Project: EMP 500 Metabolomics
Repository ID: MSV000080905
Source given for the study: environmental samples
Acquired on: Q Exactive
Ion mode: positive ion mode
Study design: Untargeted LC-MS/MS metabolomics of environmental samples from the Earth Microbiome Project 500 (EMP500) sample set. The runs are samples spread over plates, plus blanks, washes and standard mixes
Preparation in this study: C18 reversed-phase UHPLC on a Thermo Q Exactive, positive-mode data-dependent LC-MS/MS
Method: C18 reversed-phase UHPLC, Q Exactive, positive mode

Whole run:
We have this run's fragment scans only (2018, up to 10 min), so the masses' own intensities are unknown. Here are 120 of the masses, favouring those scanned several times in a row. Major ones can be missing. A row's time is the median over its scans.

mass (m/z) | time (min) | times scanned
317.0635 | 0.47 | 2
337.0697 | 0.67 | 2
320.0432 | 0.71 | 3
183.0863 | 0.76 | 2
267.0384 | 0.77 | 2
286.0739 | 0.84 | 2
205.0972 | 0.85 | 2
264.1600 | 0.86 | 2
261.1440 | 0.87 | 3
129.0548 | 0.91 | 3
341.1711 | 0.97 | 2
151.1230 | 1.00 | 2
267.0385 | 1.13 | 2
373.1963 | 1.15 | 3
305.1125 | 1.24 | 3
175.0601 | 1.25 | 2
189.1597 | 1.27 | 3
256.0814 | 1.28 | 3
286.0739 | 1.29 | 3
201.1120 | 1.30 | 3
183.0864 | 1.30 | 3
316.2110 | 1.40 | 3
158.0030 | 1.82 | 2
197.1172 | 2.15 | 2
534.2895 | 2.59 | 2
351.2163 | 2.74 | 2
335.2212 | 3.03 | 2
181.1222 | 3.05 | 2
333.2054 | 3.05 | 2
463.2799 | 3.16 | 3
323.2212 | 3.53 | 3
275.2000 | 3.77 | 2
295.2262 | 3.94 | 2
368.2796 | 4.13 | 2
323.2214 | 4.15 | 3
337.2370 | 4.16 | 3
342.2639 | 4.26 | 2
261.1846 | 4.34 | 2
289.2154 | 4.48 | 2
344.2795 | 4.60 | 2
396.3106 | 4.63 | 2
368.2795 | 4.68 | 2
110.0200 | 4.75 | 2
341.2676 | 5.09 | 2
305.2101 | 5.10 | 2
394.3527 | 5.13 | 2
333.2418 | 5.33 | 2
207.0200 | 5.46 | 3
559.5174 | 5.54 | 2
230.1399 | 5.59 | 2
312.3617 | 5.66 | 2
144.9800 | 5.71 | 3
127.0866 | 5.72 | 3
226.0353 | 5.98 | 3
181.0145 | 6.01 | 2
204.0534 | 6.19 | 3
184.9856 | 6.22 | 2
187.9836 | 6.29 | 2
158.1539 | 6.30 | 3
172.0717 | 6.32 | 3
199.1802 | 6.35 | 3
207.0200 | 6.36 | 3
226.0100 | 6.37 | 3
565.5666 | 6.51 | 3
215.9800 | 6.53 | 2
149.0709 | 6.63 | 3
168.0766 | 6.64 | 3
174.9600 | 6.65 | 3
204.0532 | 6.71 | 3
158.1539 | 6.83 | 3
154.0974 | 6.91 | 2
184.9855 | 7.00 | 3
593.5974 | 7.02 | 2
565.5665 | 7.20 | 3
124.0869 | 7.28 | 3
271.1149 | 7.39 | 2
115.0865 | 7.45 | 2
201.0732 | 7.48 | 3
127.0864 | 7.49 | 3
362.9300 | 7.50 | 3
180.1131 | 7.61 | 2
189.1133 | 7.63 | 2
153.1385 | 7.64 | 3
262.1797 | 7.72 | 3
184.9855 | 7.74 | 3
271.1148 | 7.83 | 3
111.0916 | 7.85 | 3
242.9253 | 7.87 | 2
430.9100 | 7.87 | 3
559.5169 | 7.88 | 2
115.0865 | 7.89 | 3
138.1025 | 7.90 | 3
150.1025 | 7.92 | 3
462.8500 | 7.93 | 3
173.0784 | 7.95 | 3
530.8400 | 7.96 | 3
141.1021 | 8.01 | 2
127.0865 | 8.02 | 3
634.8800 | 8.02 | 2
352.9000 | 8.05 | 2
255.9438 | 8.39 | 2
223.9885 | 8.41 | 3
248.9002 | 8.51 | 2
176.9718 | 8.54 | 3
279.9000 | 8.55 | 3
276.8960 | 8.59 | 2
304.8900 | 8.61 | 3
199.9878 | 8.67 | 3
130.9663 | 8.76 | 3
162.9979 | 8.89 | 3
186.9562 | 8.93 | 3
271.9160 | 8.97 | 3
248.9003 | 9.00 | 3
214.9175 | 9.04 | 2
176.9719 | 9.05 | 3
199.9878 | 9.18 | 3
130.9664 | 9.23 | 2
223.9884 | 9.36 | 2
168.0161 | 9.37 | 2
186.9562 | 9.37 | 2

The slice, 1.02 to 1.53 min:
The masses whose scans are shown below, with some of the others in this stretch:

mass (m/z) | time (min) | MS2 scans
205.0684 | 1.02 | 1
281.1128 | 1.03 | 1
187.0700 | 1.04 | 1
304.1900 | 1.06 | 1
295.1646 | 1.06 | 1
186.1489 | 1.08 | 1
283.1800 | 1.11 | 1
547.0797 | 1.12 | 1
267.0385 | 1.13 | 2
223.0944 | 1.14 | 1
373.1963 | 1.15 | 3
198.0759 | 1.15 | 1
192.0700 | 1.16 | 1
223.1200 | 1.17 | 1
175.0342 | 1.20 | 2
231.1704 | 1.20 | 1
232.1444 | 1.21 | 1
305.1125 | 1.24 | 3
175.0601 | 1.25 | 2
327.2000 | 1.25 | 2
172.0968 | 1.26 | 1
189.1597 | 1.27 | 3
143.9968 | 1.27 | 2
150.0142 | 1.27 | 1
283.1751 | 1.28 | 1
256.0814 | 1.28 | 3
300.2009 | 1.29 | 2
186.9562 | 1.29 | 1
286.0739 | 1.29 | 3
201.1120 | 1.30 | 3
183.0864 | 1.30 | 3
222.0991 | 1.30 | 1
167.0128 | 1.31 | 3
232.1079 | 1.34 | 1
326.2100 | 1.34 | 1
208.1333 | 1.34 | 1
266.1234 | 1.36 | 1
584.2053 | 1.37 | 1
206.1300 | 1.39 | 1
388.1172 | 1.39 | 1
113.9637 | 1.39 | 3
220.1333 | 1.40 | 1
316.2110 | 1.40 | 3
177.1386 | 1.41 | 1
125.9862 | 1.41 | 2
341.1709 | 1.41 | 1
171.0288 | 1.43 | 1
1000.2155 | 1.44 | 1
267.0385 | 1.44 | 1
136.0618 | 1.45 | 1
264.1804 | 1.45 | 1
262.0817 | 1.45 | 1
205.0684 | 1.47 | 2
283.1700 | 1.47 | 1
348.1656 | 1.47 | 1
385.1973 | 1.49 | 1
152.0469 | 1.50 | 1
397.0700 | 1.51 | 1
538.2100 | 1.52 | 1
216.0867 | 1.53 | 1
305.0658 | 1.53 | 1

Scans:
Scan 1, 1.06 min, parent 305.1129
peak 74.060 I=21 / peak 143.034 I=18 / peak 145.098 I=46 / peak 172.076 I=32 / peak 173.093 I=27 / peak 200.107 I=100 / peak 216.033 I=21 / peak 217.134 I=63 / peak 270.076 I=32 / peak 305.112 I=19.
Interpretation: Ion formula probably C15H17N2O5+. This scan alone may not settle the call.
Annotated peaks:
- 74.060 = C3H8NO+
- 143.034 = C6H7O4+
- 172.076 = C11H10NO+
- 173.093 = C7H13N2O3+
- 200.107 = C13H14NO+
- 217.134 = C13H17N2O+ (C2O4 lost)
- 270.076 = C15H12NO4+ (H2O + NH3 lost)
- 305.112 = C15H17N2O5+ precursor

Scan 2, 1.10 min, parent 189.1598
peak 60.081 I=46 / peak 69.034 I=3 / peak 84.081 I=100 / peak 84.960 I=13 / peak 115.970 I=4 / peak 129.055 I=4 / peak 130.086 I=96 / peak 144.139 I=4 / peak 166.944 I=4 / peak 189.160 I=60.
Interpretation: Composition C9H21N2O2+; not identified further. Class: Carboxylic acids and derivatives.
Annotated peaks:
- 60.081 = C3H10N+
- 84.081 = C5H10N+
- 130.086 = C6H12NO2+ (C3H9N lost)
- 189.160 = C9H21N2O2+ precursor

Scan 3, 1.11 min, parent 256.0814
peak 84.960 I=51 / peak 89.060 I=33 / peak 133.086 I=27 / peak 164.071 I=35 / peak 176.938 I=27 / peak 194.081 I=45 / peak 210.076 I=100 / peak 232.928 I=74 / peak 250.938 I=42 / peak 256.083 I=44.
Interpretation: Ion C11H14NO6+, likely [M+H]+ of C11H13NO6; structure open.

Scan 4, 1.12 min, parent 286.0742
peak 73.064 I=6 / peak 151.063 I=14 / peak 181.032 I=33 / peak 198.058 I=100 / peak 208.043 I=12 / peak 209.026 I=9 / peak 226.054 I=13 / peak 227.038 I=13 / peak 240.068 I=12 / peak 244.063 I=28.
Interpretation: Ion C12H16NO5S+, likely [M+H]+ of C12H15NO5S; structure open. Class: Carboxylic acids and derivatives.
Annotated peaks:
- 151.063 = C8H9NO2+•
- 181.032 = C9H9O2S+
- 198.058 = C9H12NO2S+ (C3H4O3 lost)
- 208.043 = C10H10NO2S+ (C2H6O3 lost)
- 209.026 = C10H9O3S+ (C2H7NO2 lost)
- 226.054 = C10H12NO3S+ (C2H4O2 lost)
- 227.038 = C10H11O4S+ (C2H5NO lost)
- 240.068 = C11H14NO3S+ (CH2O2 lost)
- 244.063 = C10H14NO4S+ (C2H2O lost)

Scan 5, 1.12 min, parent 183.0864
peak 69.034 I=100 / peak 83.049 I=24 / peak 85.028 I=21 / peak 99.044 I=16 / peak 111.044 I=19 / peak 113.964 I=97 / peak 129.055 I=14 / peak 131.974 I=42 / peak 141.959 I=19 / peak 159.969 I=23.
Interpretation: Ion C6H15O6+, likely [M+H]+ of C6H14O6; structure open.
Annotated peaks:
- 69.034 = C4H5O+
- 83.049 = C5H7O+
- 85.028 = C4H5O2+
- 99.044 = C5H7O2+
- 111.044 = C6H7O2+
- 129.055 = C6H9O3+ (3 H2O lost)
Structure candidates for C6H14O6 [M+H]+, most likely first:
- 0.40 Mannitol, OCC(O)C(O)C(O)C(O)CO
- 0.60 other

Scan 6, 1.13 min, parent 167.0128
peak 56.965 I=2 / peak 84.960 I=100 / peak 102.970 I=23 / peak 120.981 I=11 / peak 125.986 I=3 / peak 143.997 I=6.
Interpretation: Likely inorganic or metal-containing ion.

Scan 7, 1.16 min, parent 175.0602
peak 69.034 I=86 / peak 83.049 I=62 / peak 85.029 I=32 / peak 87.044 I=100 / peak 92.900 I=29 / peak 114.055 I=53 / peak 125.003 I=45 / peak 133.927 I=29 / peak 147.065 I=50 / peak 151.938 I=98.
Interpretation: Neutral losses: CO to 147.065. Small ions: 114.055 C5H8NO2+, 87.044 C4H7O2+, 85.029 C4H5O2+, 83.049 C5H7O+, 69.034 C4H5O+. Formula: undetermined. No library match.

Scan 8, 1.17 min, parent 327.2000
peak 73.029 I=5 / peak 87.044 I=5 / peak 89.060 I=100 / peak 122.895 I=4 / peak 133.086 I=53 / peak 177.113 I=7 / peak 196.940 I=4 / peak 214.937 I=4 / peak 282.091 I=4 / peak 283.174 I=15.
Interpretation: [M+H]+ of C14H30O8, probably heptaethylene glycol, OCCOCCOCCOCCOCCOCCOCCO. Class: Organooxygen compounds.
Annotated peaks:
- 73.029 = C3H5O2+
- 87.044 = C4H7O2+
- 89.060 = C4H9O2+
- 133.086 = C6H13O3+
- 177.113 = C8H17O4+
- 283.174 = C12H27O7+ (C2H4O lost)
Structure candidates for C14H30O8 [M+H]+, most likely first:
- 0.74 heptaethylene glycol, OCCOCCOCCOCCOCCOCCOCCO
- 0.26 other

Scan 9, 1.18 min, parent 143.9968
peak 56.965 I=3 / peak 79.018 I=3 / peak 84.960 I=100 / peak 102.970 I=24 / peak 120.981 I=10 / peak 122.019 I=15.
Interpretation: Likely inorganic or metal-containing ion.

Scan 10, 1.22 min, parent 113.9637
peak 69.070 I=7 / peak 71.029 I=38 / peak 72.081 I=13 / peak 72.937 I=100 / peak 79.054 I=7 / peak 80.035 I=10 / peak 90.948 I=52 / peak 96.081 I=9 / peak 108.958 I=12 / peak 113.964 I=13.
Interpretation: Probably not a sample metabolite as such: iron adduct ion, FeC2H4NO+.

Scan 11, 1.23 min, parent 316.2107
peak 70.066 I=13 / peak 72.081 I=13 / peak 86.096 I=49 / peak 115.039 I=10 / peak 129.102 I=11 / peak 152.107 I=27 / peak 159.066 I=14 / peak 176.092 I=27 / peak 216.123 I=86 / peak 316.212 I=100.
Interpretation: [M+H]+ of C16H29NO5; best candidate, uncertain: COC(=O)CCC(=O)OCCN1C(C)(C)CC(O)CC1(C)C.
Annotated peaks:
- 70.066 = C4H8N+
- 72.081 = C4H10N+
- 86.096 = C5H12N+
- 115.039 = C5H7O3+
- 152.107 = C9H14NO+
- 159.066 = C7H11O4+
- 176.092 = C7H14NO4+
- 216.123 = C10H18NO4+
- 316.212 = C16H30NO5+ precursor
Structure candidates for C16H29NO5 [M+H]+, most likely first:
- 0.55 COC(=O)CCC(=O)OCCN1C(C)(C)CC(O)CC1(C)C
- 0.04 C=C(CC(=O)OC)OOCCN1C(C)(C)CC(O)CC1(C)C
- 0.41 other

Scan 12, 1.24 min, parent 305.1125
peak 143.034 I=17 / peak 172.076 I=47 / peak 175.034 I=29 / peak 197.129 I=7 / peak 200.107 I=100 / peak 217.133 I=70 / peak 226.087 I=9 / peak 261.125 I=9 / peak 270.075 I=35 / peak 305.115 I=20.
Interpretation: Composition C15H17N2O5+; not identified further.
Annotated peaks:
- 143.034 = C6H7O4+
- 172.076 = C11H10NO+
- 200.107 = C13H14NO+
- 217.133 = C13H17N2O+ (C2O4 lost)
- 226.087 = C14H12NO2+ (CH5NO3 lost)
- 261.125 = C14H17N2O3+ (CO2 lost)
- 270.075 = C15H12NO4+ (H2O + NH3 lost)
- 305.115 = C15H17N2O5+ precursor

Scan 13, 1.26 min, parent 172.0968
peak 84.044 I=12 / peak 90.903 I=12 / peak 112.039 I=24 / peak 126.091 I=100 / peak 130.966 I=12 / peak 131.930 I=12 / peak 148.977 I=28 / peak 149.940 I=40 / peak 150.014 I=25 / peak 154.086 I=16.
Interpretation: Ion C8H14NO3+, likely [M+H]+ of C8H13NO3; structure open.
Annotated peaks:
- 84.044 = C4H6NO+ (C4H8O2 lost)
- 112.039 = C5H6NO2+ (C3H8O lost)
- 126.091 = C7H12NO+ (CH2O2 lost)
- 154.086 = C8H12NO2+ (H2O lost)
Structure candidates for C8H13NO3 [M+H]+, most likely first:
- 0.19 Levetiracetam acid, CCC(C(=O)O)N1CCCC1=O
- 0.03 2-hexenoylglycine, CCCC=CC(=O)C(N)C(=O)O
- 0.78 other

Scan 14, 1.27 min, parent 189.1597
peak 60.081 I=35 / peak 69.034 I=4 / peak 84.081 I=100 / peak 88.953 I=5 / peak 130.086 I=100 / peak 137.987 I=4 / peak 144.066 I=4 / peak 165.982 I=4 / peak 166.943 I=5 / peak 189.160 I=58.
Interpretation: Composition C9H21N2O2+; not identified further. Class: Carboxylic acids and derivatives.
Annotated peaks:
- 60.081 = C3H10N+
- 69.034 = C4H5O+
- 84.081 = C5H10N+
- 130.086 = C6H12NO2+ (C3H9N lost)
- 189.160 = C9H21N2O2+ precursor

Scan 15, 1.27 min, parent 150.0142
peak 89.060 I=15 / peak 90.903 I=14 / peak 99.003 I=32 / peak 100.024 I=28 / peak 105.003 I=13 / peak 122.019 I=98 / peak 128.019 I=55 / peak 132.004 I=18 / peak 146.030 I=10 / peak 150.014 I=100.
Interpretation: Neutral losses: H2O to 132.004, CO to 122.019. Formula: undetermined. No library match.

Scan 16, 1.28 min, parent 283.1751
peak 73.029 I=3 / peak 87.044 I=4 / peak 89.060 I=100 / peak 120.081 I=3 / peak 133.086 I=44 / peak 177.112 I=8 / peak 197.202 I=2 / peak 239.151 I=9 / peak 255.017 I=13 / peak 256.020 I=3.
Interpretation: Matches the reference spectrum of Hexaethylene glycol. Formula C12H26O7, ion [M+H]+, structure OCCOCCOCCOCCOCCOCCO. Belongs to Organooxygen compounds.
Annotated peaks:
- 87.044 = C4H7O2+
- 89.060 = C4H9O2+
- 133.086 = C6H13O3+
- 177.112 = C8H17O4+

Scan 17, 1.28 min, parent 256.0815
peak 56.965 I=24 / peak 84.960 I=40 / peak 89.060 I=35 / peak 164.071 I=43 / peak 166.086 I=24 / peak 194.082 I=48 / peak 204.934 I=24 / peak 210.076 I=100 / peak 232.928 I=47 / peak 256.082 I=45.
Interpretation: Ion C11H14NO6+, likely [M+H]+ of C11H13NO6; structure open.
Annotated peaks:
- 89.060 = C4H9O2+
- 164.071 = C9H10NO2+ (C2H4O4 lost)
- 166.086 = C9H12NO2+ (C2H2O4 lost)
- 194.082 = C10H12NO3+ (CH2O3 lost)
- 210.076 = C10H12NO4+ (CH2O2 lost)
- 256.082 = C11H14NO6+ precursor

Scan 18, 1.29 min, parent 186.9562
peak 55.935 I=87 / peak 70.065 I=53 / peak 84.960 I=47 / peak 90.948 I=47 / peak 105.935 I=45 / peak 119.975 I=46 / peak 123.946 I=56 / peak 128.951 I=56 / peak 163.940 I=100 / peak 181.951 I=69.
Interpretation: Likely inorganic or metal-containing ion.

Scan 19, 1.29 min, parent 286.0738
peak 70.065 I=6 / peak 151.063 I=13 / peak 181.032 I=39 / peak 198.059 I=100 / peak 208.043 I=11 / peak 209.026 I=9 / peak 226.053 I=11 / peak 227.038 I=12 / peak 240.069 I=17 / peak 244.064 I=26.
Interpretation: Ion C12H16NO5S+, likely [M+H]+ of C12H15NO5S; structure open. Class: Carboxylic acids and derivatives.
Annotated peaks:
- 70.065 = C4H8N+
- 151.063 = C8H9NO2+•
- 181.032 = C9H9O2S+
- 198.059 = C9H12NO2S+ (C3H4O3 lost)
- 208.043 = C10H10NO2S+ (C2H6O3 lost)
- 209.026 = C10H9O3S+ (C2H7NO2 lost)
- 226.053 = C10H12NO3S+ (C2H4O2 lost)
- 227.038 = C10H11O4S+ (C2H5NO lost)
- 240.069 = C11H14NO3S+ (CH2O2 lost)
- 244.064 = C10H14NO4S+ (C2H2O lost)

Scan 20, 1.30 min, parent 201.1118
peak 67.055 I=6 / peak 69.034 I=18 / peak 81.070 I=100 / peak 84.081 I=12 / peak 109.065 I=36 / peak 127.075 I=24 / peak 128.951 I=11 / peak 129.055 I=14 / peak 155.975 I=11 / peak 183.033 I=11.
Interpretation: Small ions: 129.055 C6H9O3+, 84.081 C5H10N+, 81.070 C6H9+, 69.034 C4H5O+, 67.055 C5H7+. Formula: undetermined. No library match.

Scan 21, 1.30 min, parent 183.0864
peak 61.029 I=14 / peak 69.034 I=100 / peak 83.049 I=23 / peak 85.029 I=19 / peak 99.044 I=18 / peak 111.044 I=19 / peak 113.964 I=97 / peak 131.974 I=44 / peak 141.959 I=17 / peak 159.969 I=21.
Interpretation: Ion C6H15O6+, likely [M+H]+ of C6H14O6; structure open.
Annotated peaks:
- 61.029 = C2H5O2+
- 69.034 = C4H5O+
- 83.049 = C5H7O+
- 85.029 = C4H5O2+
- 99.044 = C5H7O2+
- 111.044 = C6H7O2+
Structure candidates for C6H14O6 [M+H]+, most likely first:
- 0.40 Mannitol, OCC(O)C(O)C(O)C(O)CO
- 0.60 other

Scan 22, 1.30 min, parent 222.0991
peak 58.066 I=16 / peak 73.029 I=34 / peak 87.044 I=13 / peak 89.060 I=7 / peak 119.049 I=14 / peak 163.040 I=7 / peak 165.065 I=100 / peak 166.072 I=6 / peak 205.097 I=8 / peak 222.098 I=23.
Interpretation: Composition C9H12N5O2+; not identified further. Class: Pteridines and derivatives.
Annotated peaks:
- 58.066 = C3H8N+
- 73.029 = C3H5O2+
- 87.044 = C4H7O2+
- 165.065 = C6H7N5O+•
- 166.072 = C6H8N5O+ (C3H4O lost)
- 222.098 = C9H12N5O2+ precursor

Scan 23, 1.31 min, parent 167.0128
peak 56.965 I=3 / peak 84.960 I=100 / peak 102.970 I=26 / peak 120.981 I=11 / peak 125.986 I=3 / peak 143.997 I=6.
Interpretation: Likely inorganic or metal-containing ion.

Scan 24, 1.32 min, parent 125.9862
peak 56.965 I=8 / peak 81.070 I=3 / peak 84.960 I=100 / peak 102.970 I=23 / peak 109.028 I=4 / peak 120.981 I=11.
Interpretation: Probably not a sample metabolite as such: calcium adduct ion, CaC3H4NO2+.

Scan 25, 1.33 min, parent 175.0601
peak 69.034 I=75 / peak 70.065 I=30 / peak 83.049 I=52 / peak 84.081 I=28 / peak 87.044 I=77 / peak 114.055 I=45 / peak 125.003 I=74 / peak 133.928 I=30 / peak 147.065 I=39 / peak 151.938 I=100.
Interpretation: Neutral losses: CO to 147.065. Small ions: 114.055 C5H8NO2+, 87.044 C4H7O2+, 83.049 C5H7O+, 70.065 C4H8N+, 69.034 C4H5O+. Formula: undetermined. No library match.

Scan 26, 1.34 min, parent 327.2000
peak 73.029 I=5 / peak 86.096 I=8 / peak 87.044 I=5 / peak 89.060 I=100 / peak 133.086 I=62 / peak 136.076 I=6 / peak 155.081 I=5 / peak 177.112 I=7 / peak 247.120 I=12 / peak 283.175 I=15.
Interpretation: [M+H]+ of C14H30O8, probably heptaethylene glycol, OCCOCCOCCOCCOCCOCCOCCO. Class: Organooxygen compounds.
Annotated peaks:
- 73.029 = C3H5O2+
- 87.044 = C4H7O2+
- 89.060 = C4H9O2+
- 133.086 = C6H13O3+
- 177.112 = C8H17O4+
- 283.175 = C12H27O7+ (C2H4O lost)
Structure candidates for C14H30O8 [M+H]+, most likely first:
- 0.72 heptaethylene glycol, OCCOCCOCCOCCOCCOCCOCCO
- 0.28 other

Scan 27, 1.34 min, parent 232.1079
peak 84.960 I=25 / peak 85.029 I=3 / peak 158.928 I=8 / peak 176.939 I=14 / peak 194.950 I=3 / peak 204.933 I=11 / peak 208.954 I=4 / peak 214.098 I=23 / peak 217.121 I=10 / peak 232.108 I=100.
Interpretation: Neutral losses: H2O to 214.098. Small ions: 85.029 C4H5O2+. Formula: undetermined. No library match.

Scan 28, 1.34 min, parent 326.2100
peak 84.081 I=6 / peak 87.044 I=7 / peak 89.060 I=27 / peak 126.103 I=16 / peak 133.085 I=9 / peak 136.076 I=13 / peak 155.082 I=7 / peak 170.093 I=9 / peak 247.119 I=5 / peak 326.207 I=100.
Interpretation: Small ions: 89.060 C4H9O2+, 87.044 C4H7O2+, 84.081 C5H10N+. Formula: undetermined. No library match.

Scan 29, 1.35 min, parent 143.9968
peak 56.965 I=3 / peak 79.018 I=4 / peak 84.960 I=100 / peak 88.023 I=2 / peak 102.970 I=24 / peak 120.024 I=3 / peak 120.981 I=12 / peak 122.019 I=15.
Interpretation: Likely inorganic or metal-containing ion.

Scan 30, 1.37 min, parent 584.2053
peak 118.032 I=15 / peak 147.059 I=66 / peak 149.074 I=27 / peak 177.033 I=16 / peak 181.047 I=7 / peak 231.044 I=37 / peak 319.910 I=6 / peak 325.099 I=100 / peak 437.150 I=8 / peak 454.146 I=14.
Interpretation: Ion C21H38N5O10S2+, likely [M+H]+ of C21H37N5O10S2; structure open. Class: Carboxylic acids and derivatives.
Annotated peaks:
- 118.032 = C4H8NOS+
- 147.059 = C5H11N2OS+
- 149.074 = C5H13N2OS+
- 454.146 = C20H28N3O5S2+
Structure candidates for C21H37N5O10S2 [M+H]+, most likely first:
- 0.20 CC(C)(CO)C(O)C(=O)NCCC(=O)NCCSSCC(NC(=O)CCC(N)C(=O)O)C(=O)NCC(=O)O (in silico)
- 0.80 other

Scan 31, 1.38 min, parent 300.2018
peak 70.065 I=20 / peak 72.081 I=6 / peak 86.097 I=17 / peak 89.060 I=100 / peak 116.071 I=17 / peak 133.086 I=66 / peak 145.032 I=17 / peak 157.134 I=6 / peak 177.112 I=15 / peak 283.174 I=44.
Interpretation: Elutes with scan 16, and the two masses fit one molecule, C12H26O7, as [M+H]+ there and [M+NH4]+ here. C12H26O7, seen as [M+NH4]+; assigned to Hexaethylene glycol, OCCOCCOCCOCCOCCOCCO. Class: Organooxygen compounds.
Annotated peaks:
- 89.060 = C4H9O2+
- 133.086 = C6H13O3+
- 283.174 = C12H27O7+ (NH3 lost)
Structure candidates for C12H26O7 [M+NH4]+, most likely first:
- 0.96 Hexaethylene glycol, OCCOCCOCCOCCOCCOCCO
- 0.04 other

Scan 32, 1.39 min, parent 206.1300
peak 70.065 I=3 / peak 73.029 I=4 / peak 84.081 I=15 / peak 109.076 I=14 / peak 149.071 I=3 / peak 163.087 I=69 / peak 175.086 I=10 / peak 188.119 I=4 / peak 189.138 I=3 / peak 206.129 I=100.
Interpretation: Small ions: 109.076 C6H9N2+, 84.081 C5H10N+. Formula: undetermined. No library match.

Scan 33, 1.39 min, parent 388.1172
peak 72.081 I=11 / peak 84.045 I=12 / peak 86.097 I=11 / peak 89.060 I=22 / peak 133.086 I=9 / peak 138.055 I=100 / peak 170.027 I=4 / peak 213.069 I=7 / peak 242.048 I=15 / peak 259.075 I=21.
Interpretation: Ion formula probably C15H22N3O7S+.
Annotated peaks:
- 72.081 = C4H10N+
- 84.045 = C4H6NO+
- 86.097 = C5H12N+
- 89.060 = C4H9O2+
- 133.086 = C6H13O3+
- 138.055 = C7H8NO2+
- 170.027 = C7H8NO2S+
- 213.069 = C9H13N2O2S+
- 242.048 = C10H12NO4S+
- 259.075 = C10H15N2O4S+

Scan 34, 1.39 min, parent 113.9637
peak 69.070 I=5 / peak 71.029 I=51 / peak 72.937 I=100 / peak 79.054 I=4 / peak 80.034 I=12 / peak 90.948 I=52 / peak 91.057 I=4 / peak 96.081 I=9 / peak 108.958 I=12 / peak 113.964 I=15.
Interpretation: Probably not a sample metabolite as such: iron adduct ion, FeC2H4NO+.

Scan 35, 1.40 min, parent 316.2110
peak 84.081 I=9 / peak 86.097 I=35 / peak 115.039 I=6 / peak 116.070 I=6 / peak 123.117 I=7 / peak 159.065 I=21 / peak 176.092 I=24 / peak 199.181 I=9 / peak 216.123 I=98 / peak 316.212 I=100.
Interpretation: [M+H]+ of C16H29NO5; best candidate, uncertain: COC(=O)CCC(=O)OCCN1C(C)(C)CC(O)CC1(C)C.
Annotated peaks:
- 84.081 = C5H10N+
- 86.097 = C5H12N+
- 115.039 = C5H7O3+
- 116.070 = C5H10NO2+
- 123.117 = C9H15+
- 159.065 = C7H11O4+
- 176.092 = C7H14NO4+
- 216.123 = C10H18NO4+
- 316.212 = C16H30NO5+ precursor
Structure candidates for C16H29NO5 [M+H]+, most likely first:
- 0.62 COC(=O)CCC(=O)OCCN1C(C)(C)CC(O)CC1(C)C
- 0.06 C=C(CC(=O)OC)OOCCN1C(C)(C)CC(O)CC1(C)C
- 0.03 COC(=O)CCC(=O)OCCN1C(C)(C)CCC(O)C1(C)C
- 0.29 other

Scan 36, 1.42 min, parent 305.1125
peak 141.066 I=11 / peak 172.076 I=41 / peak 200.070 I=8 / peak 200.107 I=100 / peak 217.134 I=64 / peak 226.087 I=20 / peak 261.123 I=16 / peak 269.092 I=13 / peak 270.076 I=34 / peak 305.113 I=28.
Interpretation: Composition C15H17N2O5+; not identified further.
Annotated peaks:
- 141.066 = C6H9N2O2+
- 172.076 = C11H10NO+
- 200.070 = C12H10NO2+
- 200.107 = C13H14NO+
- 217.134 = C13H17N2O+ (C2O4 lost)
- 226.087 = C14H12NO2+ (CH5NO3 lost)
- 261.123 = C14H17N2O3+ (CO2 lost)
- 269.092 = C15H13N2O3+ (2 H2O lost)
- 270.076 = C15H12NO4+ (H2O + NH3 lost)
- 305.113 = C15H17N2O5+ precursor

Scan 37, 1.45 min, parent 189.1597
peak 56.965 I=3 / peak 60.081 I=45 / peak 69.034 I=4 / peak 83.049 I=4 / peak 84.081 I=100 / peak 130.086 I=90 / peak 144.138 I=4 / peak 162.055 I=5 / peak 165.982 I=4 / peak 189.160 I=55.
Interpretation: Composition C9H21N2O2+; not identified further. Class: Carboxylic acids and derivatives.
Annotated peaks:
- 60.081 = C3H10N+
- 69.034 = C4H5O+
- 84.081 = C5H10N+
- 130.086 = C6H12NO2+ (C3H9N lost)
- 189.160 = C9H21N2O2+ precursor

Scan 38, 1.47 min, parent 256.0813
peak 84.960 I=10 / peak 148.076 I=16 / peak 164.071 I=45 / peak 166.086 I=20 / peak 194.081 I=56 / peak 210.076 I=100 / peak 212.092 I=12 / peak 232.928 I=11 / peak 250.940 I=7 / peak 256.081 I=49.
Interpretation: Ion C11H14NO6+, likely [M+H]+ of C11H13NO6; structure open.
Annotated peaks:
- 148.076 = C9H10NO+
- 164.071 = C9H10NO2+ (C2H4O4 lost)
- 166.086 = C9H12NO2+ (C2H2O4 lost)
- 194.081 = C10H12NO3+ (CH2O3 lost)
- 210.076 = C10H12NO4+ (CH2O2 lost)
- 212.092 = C10H14NO4+ (CO2 lost)
- 256.081 = C11H14NO6+ precursor

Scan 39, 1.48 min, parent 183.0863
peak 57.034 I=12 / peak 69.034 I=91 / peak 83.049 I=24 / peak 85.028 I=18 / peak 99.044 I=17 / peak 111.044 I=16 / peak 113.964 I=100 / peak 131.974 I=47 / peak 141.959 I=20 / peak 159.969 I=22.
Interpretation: Ion C6H15O6+, likely [M+H]+ of C6H14O6; structure open. Some main peaks are unassigned, so the spectrum may be mixed.

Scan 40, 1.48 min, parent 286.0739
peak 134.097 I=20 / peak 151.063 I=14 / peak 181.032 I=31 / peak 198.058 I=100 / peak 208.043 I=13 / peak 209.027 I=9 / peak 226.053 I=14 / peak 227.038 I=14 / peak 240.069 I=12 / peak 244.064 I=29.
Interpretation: Ion C12H16NO5S+, likely [M+H]+ of C12H15NO5S; structure open. Class: Carboxylic acids and derivatives.
Annotated peaks:
- 134.097 = C9H12N+
- 151.063 = C8H9NO2+•
- 181.032 = C9H9O2S+
- 198.058 = C9H12NO2S+ (C3H4O3 lost)
- 208.043 = C10H10NO2S+ (C2H6O3 lost)
- 209.027 = C10H9O3S+ (C2H7NO2 lost)
- 226.053 = C10H12NO3S+ (C2H4O2 lost)
- 227.038 = C10H11O4S+ (C2H5NO lost)
- 240.069 = C11H14NO3S+ (CH2O2 lost)
- 244.064 = C10H14NO4S+ (C2H2O lost)

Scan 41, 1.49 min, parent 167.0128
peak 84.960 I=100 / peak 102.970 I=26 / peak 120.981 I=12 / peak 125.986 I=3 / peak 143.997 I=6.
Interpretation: Likely inorganic or metal-containing ion.

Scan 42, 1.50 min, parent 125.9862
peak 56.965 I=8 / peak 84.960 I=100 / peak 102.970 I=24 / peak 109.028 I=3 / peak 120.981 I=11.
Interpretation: Probably not a sample metabolite as such: calcium adduct ion, CaC3H4NO2+.

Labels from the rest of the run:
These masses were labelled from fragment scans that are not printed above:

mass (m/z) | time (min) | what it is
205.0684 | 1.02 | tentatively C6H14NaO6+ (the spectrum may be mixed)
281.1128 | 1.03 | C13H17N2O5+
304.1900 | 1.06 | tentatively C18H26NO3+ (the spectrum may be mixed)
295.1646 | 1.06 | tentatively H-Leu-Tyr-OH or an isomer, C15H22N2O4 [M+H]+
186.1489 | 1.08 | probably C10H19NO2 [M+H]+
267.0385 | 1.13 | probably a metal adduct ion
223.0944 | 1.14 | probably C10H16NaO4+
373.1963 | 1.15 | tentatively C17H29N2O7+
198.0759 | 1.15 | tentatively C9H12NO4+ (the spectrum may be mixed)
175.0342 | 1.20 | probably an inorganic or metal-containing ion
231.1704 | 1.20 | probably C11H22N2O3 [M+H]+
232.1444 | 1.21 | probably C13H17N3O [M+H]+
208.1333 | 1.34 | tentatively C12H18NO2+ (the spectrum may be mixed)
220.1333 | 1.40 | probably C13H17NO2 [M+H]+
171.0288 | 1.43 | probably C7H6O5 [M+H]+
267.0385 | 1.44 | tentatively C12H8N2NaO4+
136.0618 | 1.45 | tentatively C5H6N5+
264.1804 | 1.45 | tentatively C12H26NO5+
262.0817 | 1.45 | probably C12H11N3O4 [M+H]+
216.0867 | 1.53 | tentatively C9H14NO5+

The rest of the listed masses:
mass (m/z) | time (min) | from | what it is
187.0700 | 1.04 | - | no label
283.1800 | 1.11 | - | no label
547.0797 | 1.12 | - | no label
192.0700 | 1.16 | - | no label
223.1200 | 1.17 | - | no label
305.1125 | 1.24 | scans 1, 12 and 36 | tentatively C15H17N2O5+
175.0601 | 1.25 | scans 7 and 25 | no label
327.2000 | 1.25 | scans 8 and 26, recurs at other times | likely heptaethylene glycol, C14H30O8 [M+H]+, usually a lab contaminant (perhaps background, or a peak's tail)
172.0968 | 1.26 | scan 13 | probably C8H13NO3 [M+H]+
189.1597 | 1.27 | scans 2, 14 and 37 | C9H21N2O2+
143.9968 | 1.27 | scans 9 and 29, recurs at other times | probably an inorganic or metal-containing ion (perhaps background, or a peak's tail)
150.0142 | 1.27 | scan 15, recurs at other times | no label (perhaps background, or a peak's tail)
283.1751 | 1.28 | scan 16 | putatively Hexaethylene glycol, C12H26O7 [M+H]+, usually a lab contaminant
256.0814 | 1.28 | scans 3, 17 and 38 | probably C11H13NO6 [M+H]+
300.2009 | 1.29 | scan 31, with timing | probably [M+NH4]+ of the molecule that gives 283.1751 (putatively Hexaethylene glycol), usually a lab contaminant
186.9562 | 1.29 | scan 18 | probably an inorganic or metal-containing ion
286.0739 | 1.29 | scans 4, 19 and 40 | probably C12H15NO5S [M+H]+
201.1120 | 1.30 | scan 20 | no label
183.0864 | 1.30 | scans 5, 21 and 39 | probably C6H14O6 [M+H]+
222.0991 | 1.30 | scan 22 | C9H12N5O2+
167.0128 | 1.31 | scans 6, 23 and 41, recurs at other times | probably an inorganic or metal-containing ion (perhaps background, or a peak's tail)
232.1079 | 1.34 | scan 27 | no label
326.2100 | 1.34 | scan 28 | no label
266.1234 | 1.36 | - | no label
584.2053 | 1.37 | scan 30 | probably C21H37N5O10S2 [M+H]+
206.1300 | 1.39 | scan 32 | no label
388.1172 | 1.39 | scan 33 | tentatively C15H22N3O7S+
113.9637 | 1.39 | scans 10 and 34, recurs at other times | probably an iron adduct ion (perhaps background, or a peak's tail)
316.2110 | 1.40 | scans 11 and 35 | tentatively COC(=O)CCC(=O)OCCN1C(C)(C)CC(O)CC1(C)C, C16H29NO5 [M+H]+, usually a lab contaminant
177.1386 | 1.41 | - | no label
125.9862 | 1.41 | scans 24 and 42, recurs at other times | probably a calcium adduct ion (perhaps background, or a peak's tail)
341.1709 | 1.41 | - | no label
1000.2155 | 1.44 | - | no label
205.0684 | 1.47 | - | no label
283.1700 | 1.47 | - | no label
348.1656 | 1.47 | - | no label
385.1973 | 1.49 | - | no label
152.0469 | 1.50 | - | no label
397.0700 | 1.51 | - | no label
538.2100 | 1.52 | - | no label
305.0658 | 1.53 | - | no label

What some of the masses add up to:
- At 1.28 min, 2 masses probably come from one molecule, putatively Hexaethylene glycol (C12H26O7), usually a lab contaminant: 283.1751 [M+H]+ and 300.2009 [M+NH4]+.